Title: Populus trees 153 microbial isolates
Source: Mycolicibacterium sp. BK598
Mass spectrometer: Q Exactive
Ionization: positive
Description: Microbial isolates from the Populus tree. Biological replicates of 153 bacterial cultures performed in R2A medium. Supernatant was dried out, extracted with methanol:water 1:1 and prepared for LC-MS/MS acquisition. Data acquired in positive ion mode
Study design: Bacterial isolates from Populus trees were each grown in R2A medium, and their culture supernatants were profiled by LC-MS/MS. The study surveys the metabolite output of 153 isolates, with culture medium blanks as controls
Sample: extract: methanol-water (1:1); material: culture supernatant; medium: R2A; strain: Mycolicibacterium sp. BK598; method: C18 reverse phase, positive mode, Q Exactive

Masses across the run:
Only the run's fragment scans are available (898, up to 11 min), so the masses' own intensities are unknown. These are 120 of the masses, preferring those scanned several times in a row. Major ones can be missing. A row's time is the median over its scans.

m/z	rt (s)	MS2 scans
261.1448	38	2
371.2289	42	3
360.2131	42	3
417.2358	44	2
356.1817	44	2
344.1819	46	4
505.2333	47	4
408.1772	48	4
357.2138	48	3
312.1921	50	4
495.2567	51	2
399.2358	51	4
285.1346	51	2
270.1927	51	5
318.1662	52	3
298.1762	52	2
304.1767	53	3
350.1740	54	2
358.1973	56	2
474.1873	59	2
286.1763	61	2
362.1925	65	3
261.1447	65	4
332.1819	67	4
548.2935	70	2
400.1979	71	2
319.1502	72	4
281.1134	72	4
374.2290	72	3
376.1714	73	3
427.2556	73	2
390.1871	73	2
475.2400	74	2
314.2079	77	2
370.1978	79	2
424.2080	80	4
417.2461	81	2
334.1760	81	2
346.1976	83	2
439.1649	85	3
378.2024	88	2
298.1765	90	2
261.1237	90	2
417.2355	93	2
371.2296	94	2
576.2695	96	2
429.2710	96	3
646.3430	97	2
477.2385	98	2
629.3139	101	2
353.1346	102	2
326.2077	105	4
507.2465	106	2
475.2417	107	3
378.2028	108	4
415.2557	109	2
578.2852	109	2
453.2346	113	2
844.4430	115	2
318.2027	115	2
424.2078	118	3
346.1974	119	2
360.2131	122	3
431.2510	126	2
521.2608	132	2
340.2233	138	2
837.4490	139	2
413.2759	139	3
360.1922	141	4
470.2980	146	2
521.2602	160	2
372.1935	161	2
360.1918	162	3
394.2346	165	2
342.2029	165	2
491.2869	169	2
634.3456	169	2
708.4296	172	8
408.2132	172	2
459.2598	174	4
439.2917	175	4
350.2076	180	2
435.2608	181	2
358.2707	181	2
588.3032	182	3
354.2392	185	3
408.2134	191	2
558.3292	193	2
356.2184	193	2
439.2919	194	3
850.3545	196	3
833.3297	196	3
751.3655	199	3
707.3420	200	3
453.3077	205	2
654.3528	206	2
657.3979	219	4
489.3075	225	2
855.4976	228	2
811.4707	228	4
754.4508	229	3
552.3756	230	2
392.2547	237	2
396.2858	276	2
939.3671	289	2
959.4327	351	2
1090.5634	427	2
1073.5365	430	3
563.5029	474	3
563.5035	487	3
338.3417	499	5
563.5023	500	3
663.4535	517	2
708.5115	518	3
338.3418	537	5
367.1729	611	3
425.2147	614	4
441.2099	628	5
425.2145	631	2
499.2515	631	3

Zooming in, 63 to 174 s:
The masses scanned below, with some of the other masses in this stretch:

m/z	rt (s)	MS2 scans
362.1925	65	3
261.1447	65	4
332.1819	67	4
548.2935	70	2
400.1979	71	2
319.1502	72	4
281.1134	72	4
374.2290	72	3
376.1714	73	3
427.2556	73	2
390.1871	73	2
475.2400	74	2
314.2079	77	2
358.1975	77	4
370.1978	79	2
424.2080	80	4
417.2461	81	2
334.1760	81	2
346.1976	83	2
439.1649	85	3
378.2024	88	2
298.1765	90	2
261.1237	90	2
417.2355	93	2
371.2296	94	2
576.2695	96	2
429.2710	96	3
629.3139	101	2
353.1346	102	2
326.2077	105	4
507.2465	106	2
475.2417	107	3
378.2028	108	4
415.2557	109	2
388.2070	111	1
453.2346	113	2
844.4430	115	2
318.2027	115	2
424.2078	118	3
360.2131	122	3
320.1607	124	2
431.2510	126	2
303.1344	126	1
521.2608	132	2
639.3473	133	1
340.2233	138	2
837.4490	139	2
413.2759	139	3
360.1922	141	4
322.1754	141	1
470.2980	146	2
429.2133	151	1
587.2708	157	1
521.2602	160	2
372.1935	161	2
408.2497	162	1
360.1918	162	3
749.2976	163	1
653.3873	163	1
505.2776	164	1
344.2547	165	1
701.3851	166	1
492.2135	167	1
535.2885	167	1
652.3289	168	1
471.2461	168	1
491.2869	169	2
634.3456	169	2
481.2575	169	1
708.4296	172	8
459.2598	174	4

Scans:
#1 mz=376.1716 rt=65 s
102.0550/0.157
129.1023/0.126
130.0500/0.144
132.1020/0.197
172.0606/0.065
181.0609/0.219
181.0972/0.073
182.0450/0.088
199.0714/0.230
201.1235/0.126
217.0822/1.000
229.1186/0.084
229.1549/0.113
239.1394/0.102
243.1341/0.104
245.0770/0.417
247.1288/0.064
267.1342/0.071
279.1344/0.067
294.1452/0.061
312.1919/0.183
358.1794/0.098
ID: Likely formula C15H25N3O8 ([M+H]+, ion C15H26N3O8+). Confidence 0.95.
Annotated peaks:
102.0550 C4H8NO2+
130.0500 C5H8NO3+
132.1020 C6H14NO2+
172.0606 C7H10NO4+
181.0609 C8H9N2O3+ (C7H17NO5 lost)
181.0972 C9H13N2O2+ (C6H13NO6 lost)
182.0450 C8H8NO4+ (C7H18N2O4 lost)
199.0714 C8H11N2O4+ (C7H15NO4 lost)
201.1235 C9H17N2O3+ (C6H9NO5 lost)
217.0822 C8H13N2O5+ (C7H13NO3 lost)
229.1186 C10H17N2O4+ (C5H9NO4 lost)
229.1549 C11H21N2O3+ (C4H5NO5 lost)
239.1394 C12H19N2O3+ (C3H7NO5 lost)
243.1341 C11H19N2O4+ (C4H7NO4 lost)
245.0770 C9H13N2O6+ (C6H13NO2 lost)
247.1288 C10H19N2O5+ (C5H7NO3 lost)
267.1342 C13H19N2O4+ (C2H7NO4 lost)
279.1344 C14H19N2O4+
294.1452 C14H20N3O4+

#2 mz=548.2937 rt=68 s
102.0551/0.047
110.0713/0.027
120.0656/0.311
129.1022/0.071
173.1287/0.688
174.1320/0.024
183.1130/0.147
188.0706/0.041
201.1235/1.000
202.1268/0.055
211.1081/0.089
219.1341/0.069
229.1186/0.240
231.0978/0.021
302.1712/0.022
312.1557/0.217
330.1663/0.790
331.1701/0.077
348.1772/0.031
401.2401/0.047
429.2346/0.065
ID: Likely formula C23H41N5O10 ([M+H]+, ion C23H42N5O10+). Confidence 1.00. Class: Carboxylic acids and derivatives.
Annotated peaks:
102.0551 C4H8NO2+
173.1287 C8H17N2O2+
183.1130 C9H15N2O2+
188.0706 C11H10NO2+
201.1235 C9H17N2O3+
211.1081 C10H15N2O3+
219.1341 C9H19N2O4+
229.1186 C10H17N2O4+
312.1557 C14H22N3O5+
330.1663 C14H24N3O6+
401.2401 C18H33N4O6+ (C5H9NO4 lost)
429.2346 C19H33N4O7+ (C4H9NO3 lost)
Structure candidates for C23H41N5O10 [M+H]+, most likely first:
CC(C)C(NC(=O)C(CCC(=O)O)NC(=O)C(NC(=O)C(N)C(C)O)C(C)C)C(=O)NC(C(=O)O)C(C)O (in silico) (11%)
something else (89%)

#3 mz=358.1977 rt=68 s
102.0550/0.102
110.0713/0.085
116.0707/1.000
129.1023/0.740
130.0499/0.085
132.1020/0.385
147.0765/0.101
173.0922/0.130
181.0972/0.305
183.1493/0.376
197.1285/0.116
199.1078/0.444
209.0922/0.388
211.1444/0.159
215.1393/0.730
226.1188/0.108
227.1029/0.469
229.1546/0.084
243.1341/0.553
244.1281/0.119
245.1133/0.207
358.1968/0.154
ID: Likely formula C16H27N3O6 ([M+H]+, ion C16H28N3O6+). Confidence 1.00.
Annotated peaks:
102.0550 C4H8NO2+
110.0713 C5H8N3+
116.0707 C5H10NO2+
130.0499 C5H8NO3+
132.1020 C6H14NO2+
147.0765 C5H11N2O3+
173.0922 C7H13N2O3+ (C9H15NO3 lost)
181.0972 C9H13N2O2+ (C7H15NO4 lost)
183.1493 C10H19N2O+ (C6H9NO5 lost)
197.1285 C10H17N2O2+ (C6H11NO4 lost)
199.1078 C9H15N2O3+ (C7H13NO3 lost)
209.0922 C10H13N2O3+ (C6H15NO3 lost)
211.1444 C11H19N2O2+ (C5H9NO4 lost)
215.1393 C10H19N2O3+ (C6H9NO3 lost)
226.1188 C10H16N3O3+ (C6H12O3 lost)
227.1029 C10H15N2O4+ (C6H13NO2 lost)
229.1546 C11H21N2O3+ (C5H7NO3 lost)
243.1341 C11H19N2O4+ (C5H9NO2 lost)
245.1133 C10H17N2O5+ (C6H11NO lost)
358.1968 C16H28N3O6+ precursor

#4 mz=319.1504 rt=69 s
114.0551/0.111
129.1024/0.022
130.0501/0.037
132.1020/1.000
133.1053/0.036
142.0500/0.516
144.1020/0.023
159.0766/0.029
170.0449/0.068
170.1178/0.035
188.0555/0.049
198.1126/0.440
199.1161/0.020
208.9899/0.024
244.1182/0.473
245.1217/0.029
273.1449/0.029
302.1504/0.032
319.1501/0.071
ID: Likely formula C13H22N2O7 ([M+H]+, ion C13H23N2O7+). Confidence 1.00. Class: Carboxylic acids and derivatives.
Annotated peaks:
114.0551 C5H8NO2+
132.1020 C6H14NO2+ (C7H9NO5 lost)
142.0500 C6H8NO3+ (C7H15NO4 lost)
170.0449 C7H8NO4+ (C6H15NO3 lost)
188.0555 C7H10NO5+ (C6H13NO2 lost)
198.1126 C10H16NO3+ (C3H7NO4 lost)
244.1182 C11H18NO5+ (C2H5NO2 lost)
319.1501 C13H23N2O7+ precursor

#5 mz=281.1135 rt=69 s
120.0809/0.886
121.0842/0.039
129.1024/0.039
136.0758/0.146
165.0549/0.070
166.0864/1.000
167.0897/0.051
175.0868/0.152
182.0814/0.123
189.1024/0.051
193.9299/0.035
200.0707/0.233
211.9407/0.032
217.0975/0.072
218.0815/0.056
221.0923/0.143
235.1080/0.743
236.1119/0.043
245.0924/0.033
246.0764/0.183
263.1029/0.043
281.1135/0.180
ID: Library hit: Asp-Phe; C13H16N2O5; [M+H]+; NC(CC(=O)O)C(O)=NC(Cc1ccccc1)C(=O)O. (Organic acids and derivatives > Carboxylic acids and derivatives).
Annotated peaks:
166.0864 C9H12NO2+ (C4H5NO3 lost)
175.0868 C10H11N2O+ (C3H6O4 lost)
189.1024 C11H13N2O+ (C2H4O4 lost)
200.0707 C12H10NO2+
217.0975 C12H13N2O2+ (CH2O2 + H2O lost)
218.0815 C12H12NO3+ (CH5NO2 lost)
221.0923 C11H13N2O3+ from *C(N)C(O)=NC(Cc1ccccc1)C(=O)O
235.1080 C12H15N2O3+ (CH2O2 lost)
245.0924 C13H13N2O3+ (2 H2O lost)
246.0764 C13H12NO4+ (H2O + NH3 lost)
263.1029 C13H15N2O4+ (H2O lost)
281.1135 C13H17N2O5+ precursor

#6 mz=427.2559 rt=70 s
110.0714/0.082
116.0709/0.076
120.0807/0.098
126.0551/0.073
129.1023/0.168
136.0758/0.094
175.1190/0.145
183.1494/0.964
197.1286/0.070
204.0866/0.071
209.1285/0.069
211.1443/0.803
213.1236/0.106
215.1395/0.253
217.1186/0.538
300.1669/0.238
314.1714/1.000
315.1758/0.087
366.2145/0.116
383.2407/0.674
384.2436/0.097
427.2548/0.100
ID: Likely formula C20H34N4O6 ([M+H]+, ion C20H35N4O6+). Confidence 0.99. Class: Polypeptides.
Annotated peaks:
110.0714 C5H8N3+
116.0709 C5H10NO2+
126.0551 C6H8NO2+
136.0758 C8H10NO+
175.1190 C6H15N4O2+
183.1494 C10H19N2O+
197.1286 C10H17N2O2+
204.0866 C8H14NO5+
209.1285 C11H17N2O2+
211.1443 C11H19N2O2+
213.1236 C10H17N2O3+
215.1395 C10H19N2O3+
217.1186 C9H17N2O4+
314.1714 C14H24N3O5+ (C6H11NO lost)
366.2145 C19H30N2O5+•
383.2407 C19H33N3O5+•
427.2548 C20H35N4O6+ precursor

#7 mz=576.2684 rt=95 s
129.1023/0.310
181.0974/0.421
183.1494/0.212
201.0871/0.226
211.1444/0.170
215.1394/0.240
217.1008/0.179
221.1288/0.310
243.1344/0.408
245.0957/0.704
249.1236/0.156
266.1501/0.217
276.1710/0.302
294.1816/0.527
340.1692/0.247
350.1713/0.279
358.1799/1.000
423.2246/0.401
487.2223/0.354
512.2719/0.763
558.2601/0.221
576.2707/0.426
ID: Likely formula C24H41N5O9S ([M+H]+, ion C24H42N5O9S+). Confidence 0.98. Class: Polypeptides.
Annotated peaks:
181.0974 C9H13N2O2+
183.1494 C10H19N2O+
201.0871 C8H13N2O4+
211.1444 C11H19N2O2+
215.1394 C10H19N2O3+
221.1288 C12H17N2O2+
243.1344 C11H19N2O4+
249.1236 C13H17N2O3+
266.1501 C13H20N3O3+
276.1710 C15H22N3O2+
294.1816 C15H24N3O3+
340.1692 C16H26N3O3S+
350.1713 C17H24N3O5+
358.1799 C16H28N3O4S+
423.2246 C20H31N4O6+ (C4H11NO3S lost)
487.2223 C21H35N4O7S+ (C3H7NO2 lost)
512.2719 C23H38N5O8+ (CH4OS lost)
558.2601 C24H40N5O8S+ (H2O lost)
576.2707 C24H42N5O9S+ precursor

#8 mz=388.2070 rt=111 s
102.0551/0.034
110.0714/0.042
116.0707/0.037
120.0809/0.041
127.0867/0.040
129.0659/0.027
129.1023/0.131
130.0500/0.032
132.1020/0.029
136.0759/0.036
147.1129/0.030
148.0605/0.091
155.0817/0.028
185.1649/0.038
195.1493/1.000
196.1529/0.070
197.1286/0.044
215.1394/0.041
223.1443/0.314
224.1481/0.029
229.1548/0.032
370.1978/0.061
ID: Small ions: 148.0605 C5H10NO4+. Candidate ion formulas, none certain: C17H30N3O7+, score 0.32. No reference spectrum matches.

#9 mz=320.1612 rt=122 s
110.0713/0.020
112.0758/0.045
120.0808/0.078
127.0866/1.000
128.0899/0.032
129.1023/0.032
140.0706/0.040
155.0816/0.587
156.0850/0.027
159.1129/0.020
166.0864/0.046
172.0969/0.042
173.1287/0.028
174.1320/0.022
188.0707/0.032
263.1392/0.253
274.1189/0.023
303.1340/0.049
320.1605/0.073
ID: Likely Gly-Pro-Phe, NCC(=O)N1CCCC1C(=O)NC(Cc1ccccc1)C(=O)O or a close isomer (C16H21N3O4, [M+H]+). Confidence 0.74. Class: Polypeptides.
Annotated peaks:
112.0758 C6H10NO+
127.0866 C6H11N2O+ (C10H11NO3 lost)
155.0816 C7H11N2O2+ (C9H11NO2 lost)
166.0864 C9H12NO2+ (C7H10N2O2 lost)
172.0969 C8H14NO3+ (C8H8N2O lost)
263.1392 C14H19N2O3+ (C2H3NO lost)
303.1340 C16H19N2O4+ (NH3 lost)
320.1605 C16H22N3O4+ precursor

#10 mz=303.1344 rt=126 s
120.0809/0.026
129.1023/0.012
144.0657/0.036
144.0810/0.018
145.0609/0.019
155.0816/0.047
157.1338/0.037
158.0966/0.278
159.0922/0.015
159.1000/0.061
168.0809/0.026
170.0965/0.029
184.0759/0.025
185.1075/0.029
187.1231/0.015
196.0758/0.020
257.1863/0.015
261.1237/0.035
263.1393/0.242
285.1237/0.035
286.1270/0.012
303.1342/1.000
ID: Elutes with scan 9, and the two masses fit one molecule, C16H21N3O4, as [M+H]+ there and [M+H-NH3]+ here. That would make the ion C16H19N2O4+.
Annotated peaks:
144.0657 C6H10NO3+ (C10H9NO lost)
144.0810 C10H10N+ (C6H9NO4 lost)
145.0609 C5H9N2O3+ (C11H10O lost)
155.0816 C7H11N2O2+ (C9H8O2 lost)
158.0966 C11H12N+ (C5H7NO4 lost)
159.0922 C10H11N2+ (C6H8O4 lost)
168.0809 C12H10N+ (C4H9NO4 lost)
170.0965 C12H12N+ (C4H7NO4 lost)
184.0759 C12H10NO+ (C4H9NO3 lost)
185.1075 C12H13N2+ (C4H6O4 lost)
187.1231 C12H15N2+ (C4H4O4 lost)
196.0758 C13H10NO+ (C3H9NO3 lost)
261.1237 C14H17N2O3+ (C2H2O lost)
285.1237 C16H17N2O3+ (H2O lost)
303.1342 C16H19N2O4+ precursor

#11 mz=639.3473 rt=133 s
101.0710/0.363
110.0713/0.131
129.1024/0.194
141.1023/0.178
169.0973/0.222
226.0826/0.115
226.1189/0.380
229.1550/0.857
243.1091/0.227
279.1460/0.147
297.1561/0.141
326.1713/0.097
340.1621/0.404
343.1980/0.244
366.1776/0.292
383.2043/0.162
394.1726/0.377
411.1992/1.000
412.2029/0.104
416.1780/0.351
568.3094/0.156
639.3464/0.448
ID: Likely formula C28H46N8O9 ([M+H]+, ion C28H47N8O9+). Confidence 0.97.
Annotated peaks:
101.0710 C4H9N2O+
110.0713 C5H8N3+
141.1023 C7H13N2O+
169.0973 C8H13N2O2+
226.0826 C9H12N3O4+
226.1189 C10H16N3O3+
229.1550 C11H21N2O3+
243.1091 C9H15N4O4+
279.1460 C13H19N4O3+
297.1561 C13H21N4O4+
326.1713 C15H24N3O5+
340.1621 C14H22N5O5+
394.1726 C17H24N5O6+
411.1992 C17H27N6O6+
416.1780 C16H26N5O8+
568.3094 C25H42N7O8+ (C3H5NO lost)
639.3464 C28H47N8O9+ precursor

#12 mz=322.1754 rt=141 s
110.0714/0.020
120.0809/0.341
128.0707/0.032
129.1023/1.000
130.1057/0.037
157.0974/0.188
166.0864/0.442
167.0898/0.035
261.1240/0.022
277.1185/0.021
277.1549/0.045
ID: Level 3: related to the [M+H]+ ion of Valylphenylalanine, CC(C)C(N)C(=O)NC(Cc1ccccc1)C(=O)O, with +C2H3NO (+57.0215 Da). Ion C16H24N3O4+, neutral C16H23N3O4. Treat the relationship as a lead only.
Annotated peaks:
166.0864 C9H12NO2+ (C7H12N2O2 lost)

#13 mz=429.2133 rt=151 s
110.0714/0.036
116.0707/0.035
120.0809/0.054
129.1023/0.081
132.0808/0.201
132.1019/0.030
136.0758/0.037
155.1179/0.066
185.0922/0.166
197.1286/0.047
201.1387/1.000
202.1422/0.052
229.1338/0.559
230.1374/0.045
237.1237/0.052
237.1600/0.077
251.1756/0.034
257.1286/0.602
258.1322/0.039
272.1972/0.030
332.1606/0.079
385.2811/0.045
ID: Likely formula C22H28N4O5 ([M+H]+, ion C22H29N4O5+). Confidence 0.90. Class: Carboxylic acids and derivatives.
Annotated peaks:
132.0808 C9H10N+
155.1179 C8H15N2O+
185.0922 C8H13N2O3+
197.1286 C10H17N2O2+
201.1387 C13H17N2+
229.1338 C14H17N2O+
237.1237 C12H17N2O3+ (C10H12N2O2 lost)
237.1600 C13H21N2O2+ (C9H8N2O3 lost)
257.1286 C15H17N2O2+ (C7H12N2O3 lost)
332.1606 C17H22N3O4+ (C5H7NO lost)

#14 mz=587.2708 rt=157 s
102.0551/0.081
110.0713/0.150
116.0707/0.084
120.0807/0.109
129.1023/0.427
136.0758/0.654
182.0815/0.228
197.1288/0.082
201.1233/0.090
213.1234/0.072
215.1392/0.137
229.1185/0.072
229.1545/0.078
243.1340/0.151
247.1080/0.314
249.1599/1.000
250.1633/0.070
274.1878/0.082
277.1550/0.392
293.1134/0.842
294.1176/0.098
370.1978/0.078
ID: Likely formula C29H38N4O9 ([M+H]+, ion C29H39N4O9+). Confidence 0.99. Class: Polypeptides.
Annotated peaks:
102.0551 C4H8NO2+
110.0713 C5H8N3+
116.0707 C5H10NO2+
136.0758 C8H10NO+
182.0815 C9H12NO3+
197.1288 C10H17N2O2+
201.1233 C9H17N2O3+
213.1234 C10H17N2O3+
215.1392 C10H19N2O3+
229.1185 C10H17N2O4+
229.1545 C11H21N2O3+
243.1340 C11H19N2O4+
247.1080 C13H15N2O3+
249.1599 C14H21N2O2+
277.1550 C15H21N2O3+
293.1134 C14H17N2O5+
370.1978 C17H28N3O6+

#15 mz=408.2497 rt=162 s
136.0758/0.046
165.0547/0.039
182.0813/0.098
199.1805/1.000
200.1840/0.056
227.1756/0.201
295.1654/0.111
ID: [M+H]+ of C21H33N3O5; a weak lead is Ile-Leu-Tyr, CCC(C)C(N)C(=O)NC(CC(C)C)C(=O)NC(Cc1ccc(O)cc1)C(=O)O or something close to it. Confidence 0.52. Class: Polypeptides.
Annotated peaks:
136.0758 C8H10NO+
182.0813 C9H12NO3+
199.1805 C11H23N2O+
227.1756 C12H23N2O2+ (C9H11NO3 lost)
295.1654 C15H23N2O4+ (C6H11NO lost)

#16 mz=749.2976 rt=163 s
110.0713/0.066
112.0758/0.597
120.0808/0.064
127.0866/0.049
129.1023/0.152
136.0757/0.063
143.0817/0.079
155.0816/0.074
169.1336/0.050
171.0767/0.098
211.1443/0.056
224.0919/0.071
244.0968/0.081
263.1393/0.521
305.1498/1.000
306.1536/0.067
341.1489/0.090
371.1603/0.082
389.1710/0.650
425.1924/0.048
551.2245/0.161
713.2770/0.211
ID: Neutral losses: 2 H2O to 713.2770. Small ions: 171.0767 C7H11N2O3+, 169.1336 C9H17N2O+, 155.0816 C7H11N2O2+, 143.0817 C6H11N2O2+, 136.0757 C8H10NO+, 112.0758 C6H10NO+, 110.0713 C5H8N3+. Formula: undetermined. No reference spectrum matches.

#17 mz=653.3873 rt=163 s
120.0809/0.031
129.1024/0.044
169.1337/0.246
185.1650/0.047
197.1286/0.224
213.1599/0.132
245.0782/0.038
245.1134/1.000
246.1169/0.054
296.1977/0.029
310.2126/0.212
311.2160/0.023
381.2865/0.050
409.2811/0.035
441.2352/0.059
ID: [M+H]+ of C31H52N6O9; a weak lead is CC(C)CC(NC(=O)C(N)C(C)C)C(=O)N1CCCC1C(=O)NC(C(=O)N1CCCC1C(=O)NC(CCC(=O)O)C(=O)O)C(C)C or something close to it. Confidence 0.57.
Annotated peaks:
169.1337 C9H17N2O+
185.1650 C10H21N2O+
197.1286 C10H17N2O2+
213.1599 C11H21N2O2+
245.1134 C10H17N2O5+
310.2126 C16H28N3O3+
441.2352 C20H33N4O7+

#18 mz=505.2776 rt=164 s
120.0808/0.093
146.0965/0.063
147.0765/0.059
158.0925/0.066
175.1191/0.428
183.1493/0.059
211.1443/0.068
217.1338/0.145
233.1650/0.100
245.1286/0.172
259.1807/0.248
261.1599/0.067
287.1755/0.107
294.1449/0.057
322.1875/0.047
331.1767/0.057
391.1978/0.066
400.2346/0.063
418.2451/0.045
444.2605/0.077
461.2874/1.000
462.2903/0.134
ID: Ion formula probably C24H37N6O6+. Confidence 0.76.
Annotated peaks:
146.0965 C10H12N+
147.0765 C5H11N2O3+
158.0925 C6H12N3O2+
175.1191 C6H15N4O2+
183.1493 C10H19N2O+
211.1443 C11H19N2O2+
217.1338 C13H17N2O+
233.1650 C14H21N2O+
245.1286 C14H17N2O2+
259.1807 C16H23N2O+
261.1599 C15H21N2O2+
287.1755 C17H23N2O2+
294.1449 C14H20N3O4+
322.1875 C15H24N5O3+ (C9H13NO3 lost)
331.1767 C17H23N4O3+ (C7H14N2O3 lost)
391.1978 C19H27N4O5+ (C5H10N2O lost)
400.2346 C21H30N5O3+ (C3H7NO3 lost)
418.2451 C21H32N5O4+ (C3H5NO2 lost)
444.2605 C23H34N5O4+ (CH3NO2 lost)
461.2874 C23H37N6O4+ (CO2 lost)

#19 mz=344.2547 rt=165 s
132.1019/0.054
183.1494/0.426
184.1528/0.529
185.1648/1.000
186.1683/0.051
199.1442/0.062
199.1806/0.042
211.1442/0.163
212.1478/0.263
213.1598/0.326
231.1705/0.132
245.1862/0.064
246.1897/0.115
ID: Likely formula C17H33N3O4 ([M+H]+, ion C17H34N3O4+). Confidence 0.90. Class: Polypeptides. A better scan would help confirm this.
Annotated peaks:
132.1019 C6H14NO2+
183.1494 C10H19N2O+ (C7H15NO3 lost)
185.1648 C10H21N2O+ (C7H13NO3 lost)
199.1442 C10H19N2O2+ (C7H15NO2 lost)
199.1806 C11H23N2O+ (C6H11NO3 lost)
211.1442 C11H19N2O2+ (C6H15NO2 lost)
213.1598 C11H21N2O2+ (C6H13NO2 lost)
231.1705 C11H23N2O3+ (C6H11NO lost)
245.1862 C12H25N2O3+ (C5H9NO lost)

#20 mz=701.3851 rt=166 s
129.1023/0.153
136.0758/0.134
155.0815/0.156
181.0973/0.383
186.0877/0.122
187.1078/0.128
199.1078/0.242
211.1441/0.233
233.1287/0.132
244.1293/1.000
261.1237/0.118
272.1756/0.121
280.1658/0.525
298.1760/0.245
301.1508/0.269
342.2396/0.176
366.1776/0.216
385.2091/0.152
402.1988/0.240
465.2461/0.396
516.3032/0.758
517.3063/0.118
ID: Small ions: 155.0815 C7H11N2O2+, 136.0758 C8H10NO+. Formula: undetermined. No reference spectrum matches.

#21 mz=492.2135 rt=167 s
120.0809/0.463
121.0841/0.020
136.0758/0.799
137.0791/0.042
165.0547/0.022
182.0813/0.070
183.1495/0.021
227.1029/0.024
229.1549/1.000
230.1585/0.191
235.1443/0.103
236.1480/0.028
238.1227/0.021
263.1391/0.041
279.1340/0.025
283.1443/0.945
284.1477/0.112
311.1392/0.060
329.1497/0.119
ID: [M+H]+ of C27H29N3O6; a weak lead is Tyr-Phe-Tyr, NC(Cc1ccc(O)cc1)C(=O)NC(Cc1ccccc1)C(=O)NC(Cc1ccc(O)cc1)C(=O)O or something close to it. Confidence 0.52. Class: Polypeptides.
Annotated peaks:
136.0758 C8H10NO+
182.0813 C9H12NO3+
229.1549 C11H21N2O3+
235.1443 C13H19N2O2+
263.1391 C14H19N2O3+
283.1443 C17H19N2O2+
311.1392 C18H19N2O3+ (C9H11NO3 lost)
329.1497 C18H21N2O4+ (C9H9NO2 lost)
Structure candidates for C27H29N3O6 [M+H]+, most likely first:
Tyr-Phe-Tyr, NC(Cc1ccc(O)cc1)C(=O)NC(Cc1ccccc1)C(=O)NC(Cc1ccc(O)cc1)C(=O)O (27%)
Phe-Tyr-Tyr, NC(Cc1ccccc1)C(=O)NC(Cc1ccc(O)cc1)C(=O)NC(Cc1ccc(O)cc1)C(=O)O (9%)
something else (64%)

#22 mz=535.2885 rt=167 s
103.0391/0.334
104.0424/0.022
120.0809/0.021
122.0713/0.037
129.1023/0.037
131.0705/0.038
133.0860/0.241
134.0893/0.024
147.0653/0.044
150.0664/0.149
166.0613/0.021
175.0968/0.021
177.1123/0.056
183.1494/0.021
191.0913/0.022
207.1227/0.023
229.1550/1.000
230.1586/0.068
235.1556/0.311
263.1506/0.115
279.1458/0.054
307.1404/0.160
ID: Small ions: 133.0860 C6H13O3+, 103.0391 C4H7O3+. Possible markers: 133.0860 (polyethylene glycol unit). Formula: undetermined. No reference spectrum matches.

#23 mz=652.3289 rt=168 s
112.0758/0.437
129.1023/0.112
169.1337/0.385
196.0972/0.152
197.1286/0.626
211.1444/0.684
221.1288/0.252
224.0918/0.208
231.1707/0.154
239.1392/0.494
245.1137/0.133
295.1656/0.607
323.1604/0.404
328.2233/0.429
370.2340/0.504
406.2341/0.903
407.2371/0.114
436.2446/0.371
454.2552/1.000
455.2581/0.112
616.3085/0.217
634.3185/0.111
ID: Neutral losses: H2O to 634.3185, 2 H2O to 616.3085, C12H20O10 to 328.2233. Small ions: 169.1337 C9H17N2O+, 112.0758 C6H10NO+. Candidate ion formulas, none certain: C28H50N3O14+, score 0.44. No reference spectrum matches.

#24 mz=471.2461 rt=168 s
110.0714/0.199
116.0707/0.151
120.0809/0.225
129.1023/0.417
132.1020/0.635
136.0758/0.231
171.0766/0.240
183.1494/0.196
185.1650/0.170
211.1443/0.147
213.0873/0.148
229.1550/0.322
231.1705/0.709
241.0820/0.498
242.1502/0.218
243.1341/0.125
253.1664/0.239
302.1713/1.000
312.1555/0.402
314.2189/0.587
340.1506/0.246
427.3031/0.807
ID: Ion formula probably C21H35N4O8+. A better scan would help confirm this. Confidence 0.77.
Annotated peaks:
110.0714 C5H8N3+
116.0707 C5H10NO2+
132.1020 C6H14NO2+
136.0758 C8H10NO+
171.0766 C7H11N2O3+
183.1494 C10H19N2O+
185.1650 C10H21N2O+
211.1443 C11H19N2O2+
213.0873 C9H13N2O4+
229.1550 C11H21N2O3+
231.1705 C11H23N2O3+
241.0820 C10H13N2O5+
242.1502 C11H20N3O3+
243.1341 C11H19N2O4+
253.1664 C12H21N4O2+
302.1713 C13H24N3O5+ (C8H11NO3 lost)
312.1555 C14H22N3O5+ (C7H13NO3 lost)
340.1506 C15H22N3O6+ (C6H13NO2 lost)

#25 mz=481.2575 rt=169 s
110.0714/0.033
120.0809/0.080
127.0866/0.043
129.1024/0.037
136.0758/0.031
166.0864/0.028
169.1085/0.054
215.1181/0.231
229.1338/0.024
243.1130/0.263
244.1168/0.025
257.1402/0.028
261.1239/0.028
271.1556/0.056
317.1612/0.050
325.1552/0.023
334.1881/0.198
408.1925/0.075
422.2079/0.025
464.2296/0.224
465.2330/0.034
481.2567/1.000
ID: Ion formula probably C25H33N6O4+. Confidence 0.76.
Annotated peaks:
110.0714 C5H8N3+
127.0866 C6H11N2O+
136.0758 C8H10NO+
166.0864 C9H12NO2+
169.1085 C7H13N4O+
215.1181 C13H15N2O+
229.1338 C14H17N2O+
243.1130 C14H15N2O2+
257.1402 C14H17N4O+
261.1239 C14H17N2O3+
271.1556 C15H19N4O+
317.1612 C16H21N4O3+ (C9H12N2O lost)
325.1552 C19H21N2O3+ (C6H12N4O lost)
334.1881 C16H24N5O3+ (C9H9NO lost)
408.1925 C23H26N3O4+ (C2H7N3 lost)
422.2079 C24H28N3O4+ (CH5N3 lost)
464.2296 C25H30N5O4+ (NH3 lost)
481.2567 C25H33N6O4+ precursor

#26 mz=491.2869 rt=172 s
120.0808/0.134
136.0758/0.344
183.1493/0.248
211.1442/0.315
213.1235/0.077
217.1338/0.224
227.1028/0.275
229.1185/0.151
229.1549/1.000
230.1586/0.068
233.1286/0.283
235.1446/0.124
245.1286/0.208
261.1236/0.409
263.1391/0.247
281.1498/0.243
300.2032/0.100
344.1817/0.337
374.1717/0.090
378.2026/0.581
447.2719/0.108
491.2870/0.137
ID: Likely formula C25H38N4O6 ([M+H]+, ion C25H39N4O6+). Confidence 0.82.
Annotated peaks:
136.0758 C8H10NO+
183.1493 C10H19N2O+
211.1442 C11H19N2O2+
213.1235 C10H17N2O3+
217.1338 C13H17N2O+
227.1028 C10H15N2O4+
229.1185 C10H17N2O4+
229.1549 C11H21N2O3+
233.1286 C13H17N2O2+
235.1446 C13H19N2O2+
245.1286 C14H17N2O2+
261.1236 C14H17N2O3+
263.1391 C14H19N2O3+
281.1498 C14H21N2O4+
344.1817 C15H26N3O6+ (C10H13N lost)
374.1717 C19H24N3O5+ (C6H15NO lost)
378.2026 C19H28N3O5+ (C6H11NO lost)
447.2719 C24H37N3O5+•
491.2870 C25H39N4O6+ precursor

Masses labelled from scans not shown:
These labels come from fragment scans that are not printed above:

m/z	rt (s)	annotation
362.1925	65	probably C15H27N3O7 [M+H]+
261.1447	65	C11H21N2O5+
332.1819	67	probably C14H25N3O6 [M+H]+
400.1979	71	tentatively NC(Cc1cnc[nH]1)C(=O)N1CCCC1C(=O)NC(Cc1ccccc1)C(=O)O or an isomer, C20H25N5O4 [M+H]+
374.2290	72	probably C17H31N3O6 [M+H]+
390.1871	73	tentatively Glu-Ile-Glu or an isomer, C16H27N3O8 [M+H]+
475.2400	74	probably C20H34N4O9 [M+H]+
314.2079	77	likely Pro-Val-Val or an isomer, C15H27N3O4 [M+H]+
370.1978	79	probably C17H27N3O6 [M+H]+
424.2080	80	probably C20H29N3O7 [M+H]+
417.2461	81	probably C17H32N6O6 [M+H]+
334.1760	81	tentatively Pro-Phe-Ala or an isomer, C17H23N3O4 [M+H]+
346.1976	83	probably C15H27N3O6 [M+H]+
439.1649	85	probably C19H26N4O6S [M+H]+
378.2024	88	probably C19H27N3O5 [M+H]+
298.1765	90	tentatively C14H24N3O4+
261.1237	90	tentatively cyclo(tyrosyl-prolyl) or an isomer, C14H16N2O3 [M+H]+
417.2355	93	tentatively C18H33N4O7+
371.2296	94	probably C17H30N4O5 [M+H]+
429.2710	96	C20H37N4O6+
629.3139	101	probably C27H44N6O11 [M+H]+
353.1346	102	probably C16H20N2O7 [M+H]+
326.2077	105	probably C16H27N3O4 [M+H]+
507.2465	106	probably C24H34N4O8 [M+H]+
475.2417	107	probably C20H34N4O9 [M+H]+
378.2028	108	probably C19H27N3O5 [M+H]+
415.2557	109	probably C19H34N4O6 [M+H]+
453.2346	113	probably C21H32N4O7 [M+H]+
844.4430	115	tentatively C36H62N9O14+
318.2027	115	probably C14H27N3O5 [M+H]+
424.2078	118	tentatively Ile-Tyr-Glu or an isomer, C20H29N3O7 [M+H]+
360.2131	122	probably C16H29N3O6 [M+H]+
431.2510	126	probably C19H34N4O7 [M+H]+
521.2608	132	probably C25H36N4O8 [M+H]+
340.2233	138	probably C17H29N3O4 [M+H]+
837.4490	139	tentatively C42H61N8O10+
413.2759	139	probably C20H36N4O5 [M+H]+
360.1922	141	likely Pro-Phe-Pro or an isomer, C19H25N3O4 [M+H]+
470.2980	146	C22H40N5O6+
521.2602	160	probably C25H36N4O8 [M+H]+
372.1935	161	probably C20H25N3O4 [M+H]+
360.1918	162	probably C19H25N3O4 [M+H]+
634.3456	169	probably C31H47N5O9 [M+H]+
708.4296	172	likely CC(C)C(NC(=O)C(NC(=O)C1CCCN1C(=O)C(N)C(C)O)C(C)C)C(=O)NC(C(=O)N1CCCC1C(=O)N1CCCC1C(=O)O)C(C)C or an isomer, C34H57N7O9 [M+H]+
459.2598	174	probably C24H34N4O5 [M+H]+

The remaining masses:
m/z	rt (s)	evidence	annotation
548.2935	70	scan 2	probably C23H41N5O10 [M+H]+
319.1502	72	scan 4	probably C13H22N2O7 [M+H]+
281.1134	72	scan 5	putatively Asp-Phe, C13H16N2O5 [M+H]+
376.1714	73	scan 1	probably C15H25N3O8 [M+H]+
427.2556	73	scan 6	probably C20H34N4O6 [M+H]+
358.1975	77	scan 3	probably C16H27N3O6 [M+H]+
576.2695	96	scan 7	probably C24H41N5O9S [M+H]+
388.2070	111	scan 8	not assigned
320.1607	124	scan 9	likely Gly-Pro-Phe or an isomer, C16H21N3O4 [M+H]+
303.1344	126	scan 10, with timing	probably [M+H-NH3]+ of the molecule that gives 320.1607 (likely Gly-Pro-Phe or an isomer)
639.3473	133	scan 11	probably C28H46N8O9 [M+H]+
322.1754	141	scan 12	probably C16H23N3O4 [M+H]+
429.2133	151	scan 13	probably C22H28N4O5 [M+H]+
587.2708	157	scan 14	probably C29H38N4O9 [M+H]+
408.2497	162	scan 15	tentatively Ile-Leu-Tyr or an isomer, C21H33N3O5 [M+H]+
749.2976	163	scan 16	not assigned
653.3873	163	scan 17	tentatively CC(C)CC(NC(=O)C(N)C(C)C)C(=O)N1CCCC1C(=O)NC(C(=O)N1CCCC1C(=O)NC(CCC(=O)O)C(=O)O)C(C)C or an isomer, C31H52N6O9 [M+H]+
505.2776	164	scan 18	tentatively C24H37N6O6+
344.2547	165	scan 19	probably C17H33N3O4 [M+H]+
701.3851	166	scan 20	not assigned
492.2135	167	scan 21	tentatively Tyr-Phe-Tyr or an isomer, C27H29N3O6 [M+H]+
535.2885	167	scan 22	not assigned
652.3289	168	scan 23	not assigned
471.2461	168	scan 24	tentatively C21H35N4O8+
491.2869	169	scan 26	probably C25H38N4O6 [M+H]+
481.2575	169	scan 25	tentatively C25H33N6O4+

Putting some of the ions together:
- At 124 s, 2 masses probably come from one molecule, likely Gly-Pro-Phe or an isomer (C16H21N3O4): 320.1607 [M+H]+ and 303.1344 [M+H-NH3]+.